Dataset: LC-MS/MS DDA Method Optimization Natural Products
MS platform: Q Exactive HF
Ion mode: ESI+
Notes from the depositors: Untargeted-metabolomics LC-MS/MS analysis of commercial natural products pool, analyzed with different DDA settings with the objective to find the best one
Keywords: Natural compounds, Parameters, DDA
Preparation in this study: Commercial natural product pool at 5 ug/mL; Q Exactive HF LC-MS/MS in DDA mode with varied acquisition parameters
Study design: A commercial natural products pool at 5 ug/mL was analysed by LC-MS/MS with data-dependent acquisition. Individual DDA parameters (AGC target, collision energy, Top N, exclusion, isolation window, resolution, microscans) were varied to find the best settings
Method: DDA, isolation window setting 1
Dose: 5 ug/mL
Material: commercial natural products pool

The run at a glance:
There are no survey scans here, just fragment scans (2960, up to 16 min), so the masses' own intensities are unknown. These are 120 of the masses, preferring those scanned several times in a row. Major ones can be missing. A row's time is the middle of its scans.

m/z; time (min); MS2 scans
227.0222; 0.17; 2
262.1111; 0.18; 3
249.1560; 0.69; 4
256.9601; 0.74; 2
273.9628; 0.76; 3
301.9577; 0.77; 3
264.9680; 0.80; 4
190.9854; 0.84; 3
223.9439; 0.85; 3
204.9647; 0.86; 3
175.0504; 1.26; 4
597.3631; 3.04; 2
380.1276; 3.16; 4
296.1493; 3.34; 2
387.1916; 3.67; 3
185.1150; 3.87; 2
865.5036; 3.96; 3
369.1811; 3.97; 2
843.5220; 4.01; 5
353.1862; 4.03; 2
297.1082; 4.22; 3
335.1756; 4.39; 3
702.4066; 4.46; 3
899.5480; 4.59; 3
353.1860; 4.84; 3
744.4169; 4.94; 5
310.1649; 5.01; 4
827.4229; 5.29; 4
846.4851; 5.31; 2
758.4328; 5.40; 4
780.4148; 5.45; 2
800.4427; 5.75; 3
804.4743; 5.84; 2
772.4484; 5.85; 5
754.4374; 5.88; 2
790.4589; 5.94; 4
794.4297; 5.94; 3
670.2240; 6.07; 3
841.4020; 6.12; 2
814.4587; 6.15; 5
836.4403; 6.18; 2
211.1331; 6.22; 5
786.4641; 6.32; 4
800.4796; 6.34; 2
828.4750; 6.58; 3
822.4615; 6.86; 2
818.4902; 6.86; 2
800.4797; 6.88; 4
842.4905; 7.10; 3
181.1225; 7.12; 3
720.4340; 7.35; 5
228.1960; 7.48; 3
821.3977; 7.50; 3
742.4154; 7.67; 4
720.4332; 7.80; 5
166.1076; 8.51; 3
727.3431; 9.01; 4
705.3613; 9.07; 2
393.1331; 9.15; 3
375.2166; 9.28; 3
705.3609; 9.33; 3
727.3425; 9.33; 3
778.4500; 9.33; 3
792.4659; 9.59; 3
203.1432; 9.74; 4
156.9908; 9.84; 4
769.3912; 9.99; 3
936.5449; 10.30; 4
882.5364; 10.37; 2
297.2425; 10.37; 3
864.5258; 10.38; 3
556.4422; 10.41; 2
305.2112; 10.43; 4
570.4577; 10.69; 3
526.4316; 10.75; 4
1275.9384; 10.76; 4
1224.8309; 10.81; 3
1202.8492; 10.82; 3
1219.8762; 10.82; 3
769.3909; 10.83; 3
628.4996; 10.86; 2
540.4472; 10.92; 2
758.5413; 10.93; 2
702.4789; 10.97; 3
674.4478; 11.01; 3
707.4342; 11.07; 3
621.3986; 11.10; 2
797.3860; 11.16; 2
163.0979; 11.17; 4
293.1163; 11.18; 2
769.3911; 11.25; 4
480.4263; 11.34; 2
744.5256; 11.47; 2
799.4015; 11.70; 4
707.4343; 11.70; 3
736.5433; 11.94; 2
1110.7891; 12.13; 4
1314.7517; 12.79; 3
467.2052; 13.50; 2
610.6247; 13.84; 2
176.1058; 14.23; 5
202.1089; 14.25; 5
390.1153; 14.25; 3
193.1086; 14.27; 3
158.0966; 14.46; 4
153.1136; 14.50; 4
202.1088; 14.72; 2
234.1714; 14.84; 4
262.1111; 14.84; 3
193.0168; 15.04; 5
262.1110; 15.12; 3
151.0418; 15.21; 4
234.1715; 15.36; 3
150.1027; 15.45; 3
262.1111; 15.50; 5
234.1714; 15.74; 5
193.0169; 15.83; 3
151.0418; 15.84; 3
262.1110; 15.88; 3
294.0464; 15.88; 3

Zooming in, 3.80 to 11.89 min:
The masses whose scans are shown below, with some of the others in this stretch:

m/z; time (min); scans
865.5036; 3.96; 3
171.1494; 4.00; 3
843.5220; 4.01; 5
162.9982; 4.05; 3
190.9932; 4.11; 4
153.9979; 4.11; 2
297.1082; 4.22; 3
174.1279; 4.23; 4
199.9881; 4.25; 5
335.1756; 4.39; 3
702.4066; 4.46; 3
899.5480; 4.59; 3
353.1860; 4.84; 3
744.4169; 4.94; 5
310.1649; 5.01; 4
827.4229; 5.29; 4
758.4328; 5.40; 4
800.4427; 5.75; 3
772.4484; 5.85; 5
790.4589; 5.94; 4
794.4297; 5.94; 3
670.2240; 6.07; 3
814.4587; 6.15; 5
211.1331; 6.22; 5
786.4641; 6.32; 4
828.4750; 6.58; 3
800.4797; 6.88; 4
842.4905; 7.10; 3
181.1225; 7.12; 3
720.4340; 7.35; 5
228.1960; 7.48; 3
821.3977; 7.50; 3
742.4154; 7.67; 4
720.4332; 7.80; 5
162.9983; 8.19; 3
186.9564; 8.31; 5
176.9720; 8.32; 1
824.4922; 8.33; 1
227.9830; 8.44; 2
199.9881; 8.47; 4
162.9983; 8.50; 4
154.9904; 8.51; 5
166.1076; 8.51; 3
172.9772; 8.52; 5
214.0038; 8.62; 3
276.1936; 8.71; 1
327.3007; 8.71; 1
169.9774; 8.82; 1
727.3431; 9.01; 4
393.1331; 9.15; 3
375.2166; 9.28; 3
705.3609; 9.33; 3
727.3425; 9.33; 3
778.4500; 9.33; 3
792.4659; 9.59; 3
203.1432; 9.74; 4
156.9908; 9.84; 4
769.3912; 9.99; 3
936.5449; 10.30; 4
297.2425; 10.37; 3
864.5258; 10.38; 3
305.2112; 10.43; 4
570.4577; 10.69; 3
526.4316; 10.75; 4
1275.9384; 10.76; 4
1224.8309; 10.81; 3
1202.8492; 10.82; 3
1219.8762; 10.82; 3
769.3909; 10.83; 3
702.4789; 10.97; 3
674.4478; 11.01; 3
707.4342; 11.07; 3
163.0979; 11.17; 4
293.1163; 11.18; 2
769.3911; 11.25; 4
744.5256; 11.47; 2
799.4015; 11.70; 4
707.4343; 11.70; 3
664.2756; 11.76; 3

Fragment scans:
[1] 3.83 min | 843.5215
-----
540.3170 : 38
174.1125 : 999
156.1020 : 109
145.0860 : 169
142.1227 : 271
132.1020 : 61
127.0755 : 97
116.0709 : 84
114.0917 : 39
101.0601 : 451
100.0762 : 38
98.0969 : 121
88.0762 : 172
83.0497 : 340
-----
Neutral formula C43H74N2O14 ([M+H]+); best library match Spiramycin, SMILES COC1C(O)CC(=O)OC(C)CC=CC=CC(OC2CCC(N(C)C)C(C)O2)C(C)CC(CC=O)C1OC1OC(C)C(OC2CC(C)(O)C(O)C(C)O2)C(N(C)C)C1O. A positional isomer or stereoisomer could give the same spectrum. Compound class: Organic oxygen compounds > Organooxygen compounds.
Annotated peaks:
- 83.0497 C5H7O+
- 88.0762 C4H10NO+
- 98.0969 C6H12N+
- 100.0762 C5H10NO+
- 101.0601 C5H9O2+
- 114.0917 C6H12NO+
- 116.0709 C5H10NO2+
- 127.0755 C7H11O2+
- 132.1020 C6H14NO2+
- 142.1227 C8H16NO+
- 145.0860 C7H13O3+
- 156.1020 C8H14NO2+
- 174.1125 C8H16NO3+
- 540.3170 C28H46NO9+

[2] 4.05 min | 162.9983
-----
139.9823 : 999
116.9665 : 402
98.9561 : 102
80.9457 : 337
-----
Reads as inorganic or metal-containing ion. Estimated probability 0.80.

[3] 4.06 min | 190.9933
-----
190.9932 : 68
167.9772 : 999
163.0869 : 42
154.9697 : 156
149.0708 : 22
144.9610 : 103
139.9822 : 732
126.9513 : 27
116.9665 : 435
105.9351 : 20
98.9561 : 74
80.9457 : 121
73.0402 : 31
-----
Reads as inorganic or metal-containing ion. Estimated probability 0.80.

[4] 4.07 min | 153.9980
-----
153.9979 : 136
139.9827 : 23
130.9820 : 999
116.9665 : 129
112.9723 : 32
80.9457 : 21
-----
Reads as inorganic or metal-containing ion. Estimated probability 0.80.

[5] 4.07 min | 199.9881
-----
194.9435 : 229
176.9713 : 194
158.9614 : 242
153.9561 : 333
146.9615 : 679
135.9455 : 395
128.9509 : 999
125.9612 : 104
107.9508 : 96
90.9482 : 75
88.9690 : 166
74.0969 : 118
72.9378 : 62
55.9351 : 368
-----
Reads as inorganic or metal-containing ion. Estimated probability 0.80.

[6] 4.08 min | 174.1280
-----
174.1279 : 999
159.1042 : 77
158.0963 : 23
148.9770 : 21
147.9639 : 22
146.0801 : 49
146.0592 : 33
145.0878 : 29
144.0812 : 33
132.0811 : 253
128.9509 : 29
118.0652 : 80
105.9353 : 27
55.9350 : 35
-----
Likely 2,2,4-Trimethyl-1,2-dihydroquinoline, CC1=CC(C)(C)Nc2ccccc21 (C12H15N, [M+H]+). Estimated probability 0.89. Likely class: Quinolines and derivatives.
Structure candidates for C12H15N [M+H]+, most likely first:
- 2,2,4-Trimethyl-1,2-dihydroquinoline, CC1=CC(C)(C)Nc2ccccc21 0.89
- none of these 0.11
Annotated peaks:
- 118.0652 C8H8N+ loss of C4H8
- 132.0811 C9H10N+ loss of C3H6
- 144.0812 C10H10N+ loss of C2H6
- 158.0963 C11H12N+ loss of CH4
- 159.1042 C11H13N+•
- 174.1279 precursor

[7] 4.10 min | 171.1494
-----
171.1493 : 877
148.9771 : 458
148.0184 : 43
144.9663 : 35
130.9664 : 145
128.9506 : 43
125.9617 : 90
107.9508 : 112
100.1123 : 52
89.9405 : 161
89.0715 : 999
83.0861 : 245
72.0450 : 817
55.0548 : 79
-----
Likely formula C9H18N2O ([M+H]+, ion C9H19N2O+). Estimated probability 0.88.
Structure candidates for C9H18N2O [M+H]+, most likely first:
- 3-Cyclohexyl-1,1-dimethylurea, CN(C)C(=O)NC1CCCCC1 0.49
- none of these 0.51
Annotated peaks:
- 55.0548 C4H7+
- 72.0450 C3H6NO+ loss of C6H13N
- 83.0861 C6H11+ loss of C3H8N2O
- 89.0715 C3H9N2O+ loss of C6H10
- 100.1123 C6H14N+ loss of C3H5NO
- 171.1493 precursor

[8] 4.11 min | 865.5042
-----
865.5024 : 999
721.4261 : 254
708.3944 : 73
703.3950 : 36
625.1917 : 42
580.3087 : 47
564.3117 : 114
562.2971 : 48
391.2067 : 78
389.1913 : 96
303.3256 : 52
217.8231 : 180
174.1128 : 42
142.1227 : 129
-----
This mass peaks at the same time as that of scan 1, and the two masses fit one molecule, C43H74N2O14, as [M+H]+ there and [M+Na]+ here. Tentatively Spiramycin, COC1C(O)CC(=O)OC(C)CC=CC=CC(OC2CCC(N(C)C)C(C)O2)C(C)CC(CC=O)C1OC1OC(C)C(OC2CC(C)(O)C(O)C(C)O2)C(N(C)C)C1O (C43H74N2O14, [M+Na]+). A better scan would help confirm this. Estimated probability 0.52.
Structure candidates for C43H74N2O14 [M+Na]+, most likely first:
- Spiramycin, COC1C(O)CC(=O)OC(C)CC=CC=CC(OC2CCC(N(C)C)C(C)O2)C(C)CC(CC=O)C1OC1OC(C)C(OC2CC(C)(O)C(O)C(C)O2)C(N(C)C)C1O 0.52
- COC1C(O)CC(=O)OC(C)CC=CC=CC(OC2CCC(N(C)C)C(O)O2)C(C)CC(CC=O)C1OC1OC(C)C(OC2CC(C)(C)C(O)C(C)O2)C(N(C)C)C1O 0.04
- COC1C(O)C=C(O)OC(C)CC=CC=CC(OC2CCC(N(C)C)C(C)O2)C(C)CC(CC=O)C1OC1OC(C)C(OC2CC(C)(O)C(O)C(C)O2)C(N(C)C)C1O 0.03
- none of these 0.41
Annotated peaks:
- 142.1227 C8H16NO+
- 174.1128 C8H16NO3+
- 389.1913 C29H25O+
- 580.3087 C28H47NNaO10+
- 708.3944 C35H59NNaO12+
- 721.4261 C36H62N2NaO11+
- 865.5024 precursor

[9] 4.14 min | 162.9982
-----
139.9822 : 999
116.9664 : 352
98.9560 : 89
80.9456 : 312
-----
Reads as inorganic or metal-containing ion. Estimated probability 0.80.

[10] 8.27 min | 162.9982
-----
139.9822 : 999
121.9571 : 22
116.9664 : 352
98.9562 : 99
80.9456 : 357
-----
Reads as inorganic or metal-containing ion. Estimated probability 0.80.

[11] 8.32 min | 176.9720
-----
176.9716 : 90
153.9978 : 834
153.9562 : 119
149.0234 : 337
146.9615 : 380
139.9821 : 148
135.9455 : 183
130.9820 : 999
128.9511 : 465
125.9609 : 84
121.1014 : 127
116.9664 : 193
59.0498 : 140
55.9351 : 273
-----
Reads as inorganic or metal-containing ion. Estimated probability 0.80.

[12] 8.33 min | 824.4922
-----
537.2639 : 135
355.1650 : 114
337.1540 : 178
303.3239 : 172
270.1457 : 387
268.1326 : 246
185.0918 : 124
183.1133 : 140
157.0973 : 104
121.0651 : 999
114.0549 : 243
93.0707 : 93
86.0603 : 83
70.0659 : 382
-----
Small ions: 157.0973 C7H13N2O2+, 121.0651 C8H9O+, 114.0549 C5H8NO2+, 86.0603 C4H8NO+.

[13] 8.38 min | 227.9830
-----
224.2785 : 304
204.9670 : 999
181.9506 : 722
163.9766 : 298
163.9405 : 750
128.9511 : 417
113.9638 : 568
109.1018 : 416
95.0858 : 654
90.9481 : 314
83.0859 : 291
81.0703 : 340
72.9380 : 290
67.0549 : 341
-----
Reads as inorganic or metal-containing ion. Estimated probability 0.65.

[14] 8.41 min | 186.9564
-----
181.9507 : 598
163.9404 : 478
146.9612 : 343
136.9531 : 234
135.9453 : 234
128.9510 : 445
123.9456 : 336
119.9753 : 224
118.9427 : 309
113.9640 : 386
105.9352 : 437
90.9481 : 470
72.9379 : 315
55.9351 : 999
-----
Reads as inorganic or metal-containing ion. Estimated probability 0.80.

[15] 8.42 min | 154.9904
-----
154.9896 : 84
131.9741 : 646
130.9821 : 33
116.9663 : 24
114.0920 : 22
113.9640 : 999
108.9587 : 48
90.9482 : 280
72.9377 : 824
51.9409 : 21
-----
Reads as inorganic or metal-containing ion. Estimated probability 0.80.

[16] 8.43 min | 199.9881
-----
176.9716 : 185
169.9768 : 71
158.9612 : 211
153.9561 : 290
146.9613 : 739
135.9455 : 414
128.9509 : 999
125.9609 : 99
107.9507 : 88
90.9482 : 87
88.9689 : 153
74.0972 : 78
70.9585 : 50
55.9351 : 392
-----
Reads as inorganic or metal-containing ion. Estimated probability 0.80.

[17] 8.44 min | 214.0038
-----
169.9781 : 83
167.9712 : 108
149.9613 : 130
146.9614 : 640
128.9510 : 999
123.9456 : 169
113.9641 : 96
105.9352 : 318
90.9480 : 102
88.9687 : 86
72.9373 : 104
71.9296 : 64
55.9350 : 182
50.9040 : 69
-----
Reads as inorganic or metal-containing ion. Estimated probability 0.80.

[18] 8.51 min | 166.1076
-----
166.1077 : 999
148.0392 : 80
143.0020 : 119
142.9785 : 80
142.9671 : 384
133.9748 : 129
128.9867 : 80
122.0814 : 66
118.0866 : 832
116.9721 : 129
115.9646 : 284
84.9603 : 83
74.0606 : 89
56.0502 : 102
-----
Composition C6H16NO4+; not identified further.

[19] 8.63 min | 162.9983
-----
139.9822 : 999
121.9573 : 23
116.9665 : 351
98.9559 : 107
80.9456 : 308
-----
Reads as inorganic or metal-containing ion. Estimated probability 0.80.

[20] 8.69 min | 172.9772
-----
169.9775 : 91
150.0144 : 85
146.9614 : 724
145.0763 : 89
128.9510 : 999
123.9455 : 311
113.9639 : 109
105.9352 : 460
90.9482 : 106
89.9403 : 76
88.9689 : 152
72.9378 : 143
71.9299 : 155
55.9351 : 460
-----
Reads as inorganic or metal-containing ion. Estimated probability 0.80.

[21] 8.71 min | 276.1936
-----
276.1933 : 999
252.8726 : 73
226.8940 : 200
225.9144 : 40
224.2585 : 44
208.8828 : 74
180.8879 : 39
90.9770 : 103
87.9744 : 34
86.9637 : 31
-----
Composition C15H27NNaO2+; not identified further. This ion alone may not settle the call.

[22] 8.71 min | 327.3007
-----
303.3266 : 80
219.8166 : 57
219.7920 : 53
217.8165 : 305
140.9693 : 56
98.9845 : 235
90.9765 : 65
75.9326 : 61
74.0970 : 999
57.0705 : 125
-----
Likely formula C19H38N2O2 ([M+H]+, ion C19H39N2O2+). Estimated probability 0.77.
Structure candidates for C19H38N2O2 [M+H]+, most likely first:
- N,N,N',N'-tetraethylundecanediamide, CCN(CC)C(=O)CCCCCCCCCC(=O)N(CC)CC 0.12
- none of these 0.88
Annotated peaks:
- 57.0705 C4H9+
- 74.0970 C4H12N+

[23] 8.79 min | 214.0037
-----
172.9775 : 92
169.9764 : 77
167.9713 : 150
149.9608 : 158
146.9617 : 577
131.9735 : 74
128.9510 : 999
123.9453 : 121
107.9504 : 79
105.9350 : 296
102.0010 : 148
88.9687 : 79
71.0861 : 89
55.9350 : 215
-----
Reads as inorganic or metal-containing ion. Estimated probability 0.80.

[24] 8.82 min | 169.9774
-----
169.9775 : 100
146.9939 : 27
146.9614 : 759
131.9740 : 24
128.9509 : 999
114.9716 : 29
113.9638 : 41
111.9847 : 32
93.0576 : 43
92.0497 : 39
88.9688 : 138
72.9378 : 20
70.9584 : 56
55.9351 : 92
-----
Reads as inorganic or metal-containing ion. Estimated probability 0.80.

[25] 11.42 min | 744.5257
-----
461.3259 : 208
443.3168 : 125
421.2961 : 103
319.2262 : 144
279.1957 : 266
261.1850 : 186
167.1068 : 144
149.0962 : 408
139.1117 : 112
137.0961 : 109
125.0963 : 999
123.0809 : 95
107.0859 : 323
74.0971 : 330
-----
Composition C40H74NO11+; not identified further. Estimated probability 0.99.
Annotated peaks:
- 107.0859 C8H11+
- 123.0809 C8H11O+
- 125.0963 C8H13O+
- 137.0961 C9H13O+
- 139.1117 C9H15O+
- 149.0962 C10H13O+
- 167.1068 C10H15O2+
- 261.1850 C17H25O2+
- 279.1957 C17H27O3+
- 421.2961 C25H41O5+

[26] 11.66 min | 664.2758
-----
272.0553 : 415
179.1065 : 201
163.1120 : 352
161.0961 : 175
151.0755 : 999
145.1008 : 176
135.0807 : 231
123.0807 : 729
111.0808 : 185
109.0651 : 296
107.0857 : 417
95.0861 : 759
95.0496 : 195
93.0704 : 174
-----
Composition C36H42NO11+; not identified further. Estimated probability 0.93.
Annotated peaks:
- 93.0704 C7H9+
- 95.0496 C6H7O+
- 95.0861 C7H11+
- 107.0857 C8H11+
- 109.0651 C7H9O+
- 111.0808 C7H11O+
- 123.0807 C8H11O+
- 135.0807 C9H11O+
- 145.1008 C11H13+
- 151.0755 C9H11O2+
- 161.0961 C11H13O+
- 163.1120 C11H15O+
- 179.1065 C11H15O2+
- 272.0553 C14H10NO5+

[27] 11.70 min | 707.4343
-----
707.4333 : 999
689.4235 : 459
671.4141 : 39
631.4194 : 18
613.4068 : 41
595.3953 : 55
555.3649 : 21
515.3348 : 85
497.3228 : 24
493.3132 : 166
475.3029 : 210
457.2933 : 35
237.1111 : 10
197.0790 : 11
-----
Likely formula C37H64O11 ([M+Na]+, ion C37H64NaO11+). Estimated probability 1.00. Likely class: Fatty Acyls.
Structure candidates for C37H64O11 [M+Na]+, most likely first:
- CCC1(C2CCC(CC)(C3OC(C4OC(O)(CO)C(C)CC4C)CC3C)O2)CCC2(CC(O)C(C)C(C(C)C(OC)C(C)C(=O)O)O2)O1 0.13
- CCC(C(=O)O)C(OC)C(C)C1OC2(CCC(C)(C3CCC(CC)(C4OC(C5OC(O)(CO)C(C)CC5C)CC4C)O3)O2)CC(O)C1C 0.08
- CCC1(C2OC(C3OC(O)(CO)C(C)CC3C)CC2C)CCC(C2(C)CCC3(CC(OC)C(C)C(C(C)C(OC)C(C)C(=O)O)O3)O2)O1 0.04
- none of these 0.75
Annotated peaks:
- 457.2933 C26H42NaO5+
- 475.3029 C26H44NaO6+
- 493.3132 C26H46NaO7+
- 515.3348 C29H48NaO6+
- 613.4068 C35H58NaO7+ loss of C2H6O4
- 689.4235 C37H62NaO10+ loss of H2O
- 707.4333 precursor

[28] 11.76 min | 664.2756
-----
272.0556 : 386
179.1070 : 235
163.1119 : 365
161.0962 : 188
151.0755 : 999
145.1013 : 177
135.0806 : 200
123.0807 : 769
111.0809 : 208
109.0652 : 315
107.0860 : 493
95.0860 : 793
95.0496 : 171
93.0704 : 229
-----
Composition C36H42NO11+; not identified further. Estimated probability 0.93.
Annotated peaks:
- 93.0704 C7H9+
- 95.0496 C6H7O+
- 95.0860 C7H11+
- 107.0860 C8H11+
- 109.0652 C7H9O+
- 111.0809 C7H11O+
- 123.0807 C8H11O+
- 135.0806 C9H11O+
- 145.1013 C11H13+
- 151.0755 C9H11O2+
- 161.0962 C11H13O+
- 163.1119 C11H15O+
- 179.1070 C11H15O2+
- 272.0556 C14H10NO5+

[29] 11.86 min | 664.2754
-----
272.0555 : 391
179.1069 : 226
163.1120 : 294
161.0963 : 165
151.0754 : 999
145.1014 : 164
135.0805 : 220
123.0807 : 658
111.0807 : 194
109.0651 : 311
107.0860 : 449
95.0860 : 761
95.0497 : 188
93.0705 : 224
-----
Composition C36H42NO11+; not identified further. Estimated probability 0.93.
Annotated peaks:
- 93.0705 C7H9+
- 95.0497 C6H7O+
- 95.0860 C7H11+
- 107.0860 C8H11+
- 109.0651 C7H9O+
- 111.0807 C7H11O+
- 123.0807 C8H11O+
- 135.0805 C9H11O+
- 145.1014 C11H13+
- 151.0754 C9H11O2+
- 161.0963 C11H13O+
- 163.1120 C11H15O+
- 179.1069 C11H15O2+
- 272.0555 C14H10NO5+

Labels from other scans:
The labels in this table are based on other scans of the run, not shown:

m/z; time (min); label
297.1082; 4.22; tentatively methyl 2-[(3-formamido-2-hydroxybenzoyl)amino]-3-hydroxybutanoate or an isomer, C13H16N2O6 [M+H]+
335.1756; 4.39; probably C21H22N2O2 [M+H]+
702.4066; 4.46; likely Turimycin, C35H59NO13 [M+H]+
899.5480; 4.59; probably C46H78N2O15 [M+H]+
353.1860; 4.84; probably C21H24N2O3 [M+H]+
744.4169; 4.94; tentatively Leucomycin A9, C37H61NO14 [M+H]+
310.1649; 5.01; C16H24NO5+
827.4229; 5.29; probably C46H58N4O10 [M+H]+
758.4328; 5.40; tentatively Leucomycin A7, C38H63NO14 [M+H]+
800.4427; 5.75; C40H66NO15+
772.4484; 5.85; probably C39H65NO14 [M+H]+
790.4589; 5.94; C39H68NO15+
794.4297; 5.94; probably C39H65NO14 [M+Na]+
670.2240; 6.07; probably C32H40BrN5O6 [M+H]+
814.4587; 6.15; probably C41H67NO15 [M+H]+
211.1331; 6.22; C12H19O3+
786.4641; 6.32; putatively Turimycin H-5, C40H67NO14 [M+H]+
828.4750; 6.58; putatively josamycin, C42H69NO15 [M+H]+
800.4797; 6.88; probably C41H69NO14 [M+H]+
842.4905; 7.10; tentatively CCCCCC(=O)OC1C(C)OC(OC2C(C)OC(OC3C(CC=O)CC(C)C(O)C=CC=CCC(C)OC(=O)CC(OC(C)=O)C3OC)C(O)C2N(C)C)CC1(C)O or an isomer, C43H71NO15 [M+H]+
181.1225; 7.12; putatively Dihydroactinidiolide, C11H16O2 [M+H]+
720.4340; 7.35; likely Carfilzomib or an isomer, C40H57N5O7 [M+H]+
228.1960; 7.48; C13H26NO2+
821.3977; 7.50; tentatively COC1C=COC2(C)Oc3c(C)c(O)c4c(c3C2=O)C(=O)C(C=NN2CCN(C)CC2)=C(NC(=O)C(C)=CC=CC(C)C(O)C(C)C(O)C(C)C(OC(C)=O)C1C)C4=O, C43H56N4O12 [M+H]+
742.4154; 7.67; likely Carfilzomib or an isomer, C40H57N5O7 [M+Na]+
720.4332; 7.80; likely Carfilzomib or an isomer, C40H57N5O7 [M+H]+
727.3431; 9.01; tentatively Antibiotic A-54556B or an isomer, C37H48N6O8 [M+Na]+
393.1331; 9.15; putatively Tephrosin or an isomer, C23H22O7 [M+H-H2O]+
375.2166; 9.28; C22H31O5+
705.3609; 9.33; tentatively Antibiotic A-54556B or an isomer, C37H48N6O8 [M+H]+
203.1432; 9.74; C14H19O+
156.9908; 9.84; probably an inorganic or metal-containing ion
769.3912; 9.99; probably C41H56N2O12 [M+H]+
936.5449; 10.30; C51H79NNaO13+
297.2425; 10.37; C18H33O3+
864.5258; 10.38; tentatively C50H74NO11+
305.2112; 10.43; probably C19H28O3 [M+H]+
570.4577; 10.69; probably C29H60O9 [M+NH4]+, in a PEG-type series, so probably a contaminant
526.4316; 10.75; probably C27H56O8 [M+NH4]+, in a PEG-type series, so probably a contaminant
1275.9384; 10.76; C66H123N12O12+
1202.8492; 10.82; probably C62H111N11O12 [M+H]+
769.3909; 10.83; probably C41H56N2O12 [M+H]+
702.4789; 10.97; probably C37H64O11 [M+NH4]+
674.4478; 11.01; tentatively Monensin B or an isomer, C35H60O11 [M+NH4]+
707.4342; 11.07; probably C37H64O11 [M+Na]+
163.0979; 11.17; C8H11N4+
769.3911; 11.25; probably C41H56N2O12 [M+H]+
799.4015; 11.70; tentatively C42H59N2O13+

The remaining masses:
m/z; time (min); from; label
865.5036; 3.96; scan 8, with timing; probably [M+Na]+ of the molecule that gives 843.5220 (putatively Spiramycin)
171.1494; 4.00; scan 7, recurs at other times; probably C9H18N2O [M+H]+ (perhaps background, or a peak's tail)
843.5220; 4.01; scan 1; putatively Spiramycin, C43H74N2O14 [M+H]+
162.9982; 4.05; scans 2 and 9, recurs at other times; probably an inorganic or metal-containing ion (perhaps background, or a peak's tail)
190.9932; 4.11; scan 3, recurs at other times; probably an inorganic or metal-containing ion (perhaps background, or a peak's tail)
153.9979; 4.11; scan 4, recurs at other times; probably an inorganic or metal-containing ion (perhaps background, or a peak's tail)
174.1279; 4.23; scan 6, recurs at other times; likely 2,2,4-Trimethyl-1,2-dihydroquinoline, C12H15N [M+H]+, usually a lab contaminant (perhaps background, or a peak's tail)
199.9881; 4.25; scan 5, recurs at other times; probably an inorganic or metal-containing ion (perhaps background, or a peak's tail)
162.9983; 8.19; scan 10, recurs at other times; probably an inorganic or metal-containing ion (perhaps background, or a peak's tail)
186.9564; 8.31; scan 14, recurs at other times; probably an inorganic or metal-containing ion (perhaps background, or a peak's tail)
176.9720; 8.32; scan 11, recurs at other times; probably an inorganic or metal-containing ion (perhaps background, or a peak's tail)
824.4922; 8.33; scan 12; unlabelled
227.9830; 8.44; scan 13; probably an inorganic or metal-containing ion
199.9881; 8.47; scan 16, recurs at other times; probably an inorganic or metal-containing ion (perhaps background, or a peak's tail)
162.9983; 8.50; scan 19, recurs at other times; probably an inorganic or metal-containing ion (perhaps background, or a peak's tail)
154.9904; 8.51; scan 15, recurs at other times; probably an inorganic or metal-containing ion (perhaps background, or a peak's tail)
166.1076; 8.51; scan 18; probably C6H16NO4+
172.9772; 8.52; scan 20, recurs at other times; probably an inorganic or metal-containing ion (perhaps background, or a peak's tail)
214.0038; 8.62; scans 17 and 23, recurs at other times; probably an inorganic or metal-containing ion (perhaps background, or a peak's tail)
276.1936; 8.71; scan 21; probably C15H27NNaO2+
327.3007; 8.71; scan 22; probably C19H38N2O2 [M+H]+
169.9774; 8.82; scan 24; probably an inorganic or metal-containing ion
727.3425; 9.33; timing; probably [M+Na]+ of the molecule that gives 705.3609 (tentatively Antibiotic A-54556B or an isomer)
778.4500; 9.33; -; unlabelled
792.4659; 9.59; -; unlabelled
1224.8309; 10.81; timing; probably [M+Na]+ of the molecule that gives 1202.8492 (C62H111N11O12)
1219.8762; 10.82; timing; probably [M+NH4]+ of the molecule that gives 1202.8492 (C62H111N11O12)
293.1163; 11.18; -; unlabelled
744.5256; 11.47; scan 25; C40H74NO11+
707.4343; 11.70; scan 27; probably C37H64O11 [M+Na]+
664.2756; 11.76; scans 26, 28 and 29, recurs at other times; C36H42NO11+ (perhaps background, or a peak's tail)

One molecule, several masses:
- At 4.01 min, 2 masses probably come from one molecule, putatively Spiramycin (C43H74N2O14): 843.5220 [M+H]+ and 865.5036 [M+Na]+.
- At 9.33 min, 2 masses probably come from one molecule, tentatively Antibiotic A-54556B or an isomer (C37H48N6O8): 705.3609 [M+H]+ and 727.3425 [M+Na]+.
- At 10.82 min, 3 masses probably come from one molecule, C62H111N11O12: 1202.8492 [M+H]+, 1224.8309 [M+Na]+ and 1219.8762 [M+NH4]+.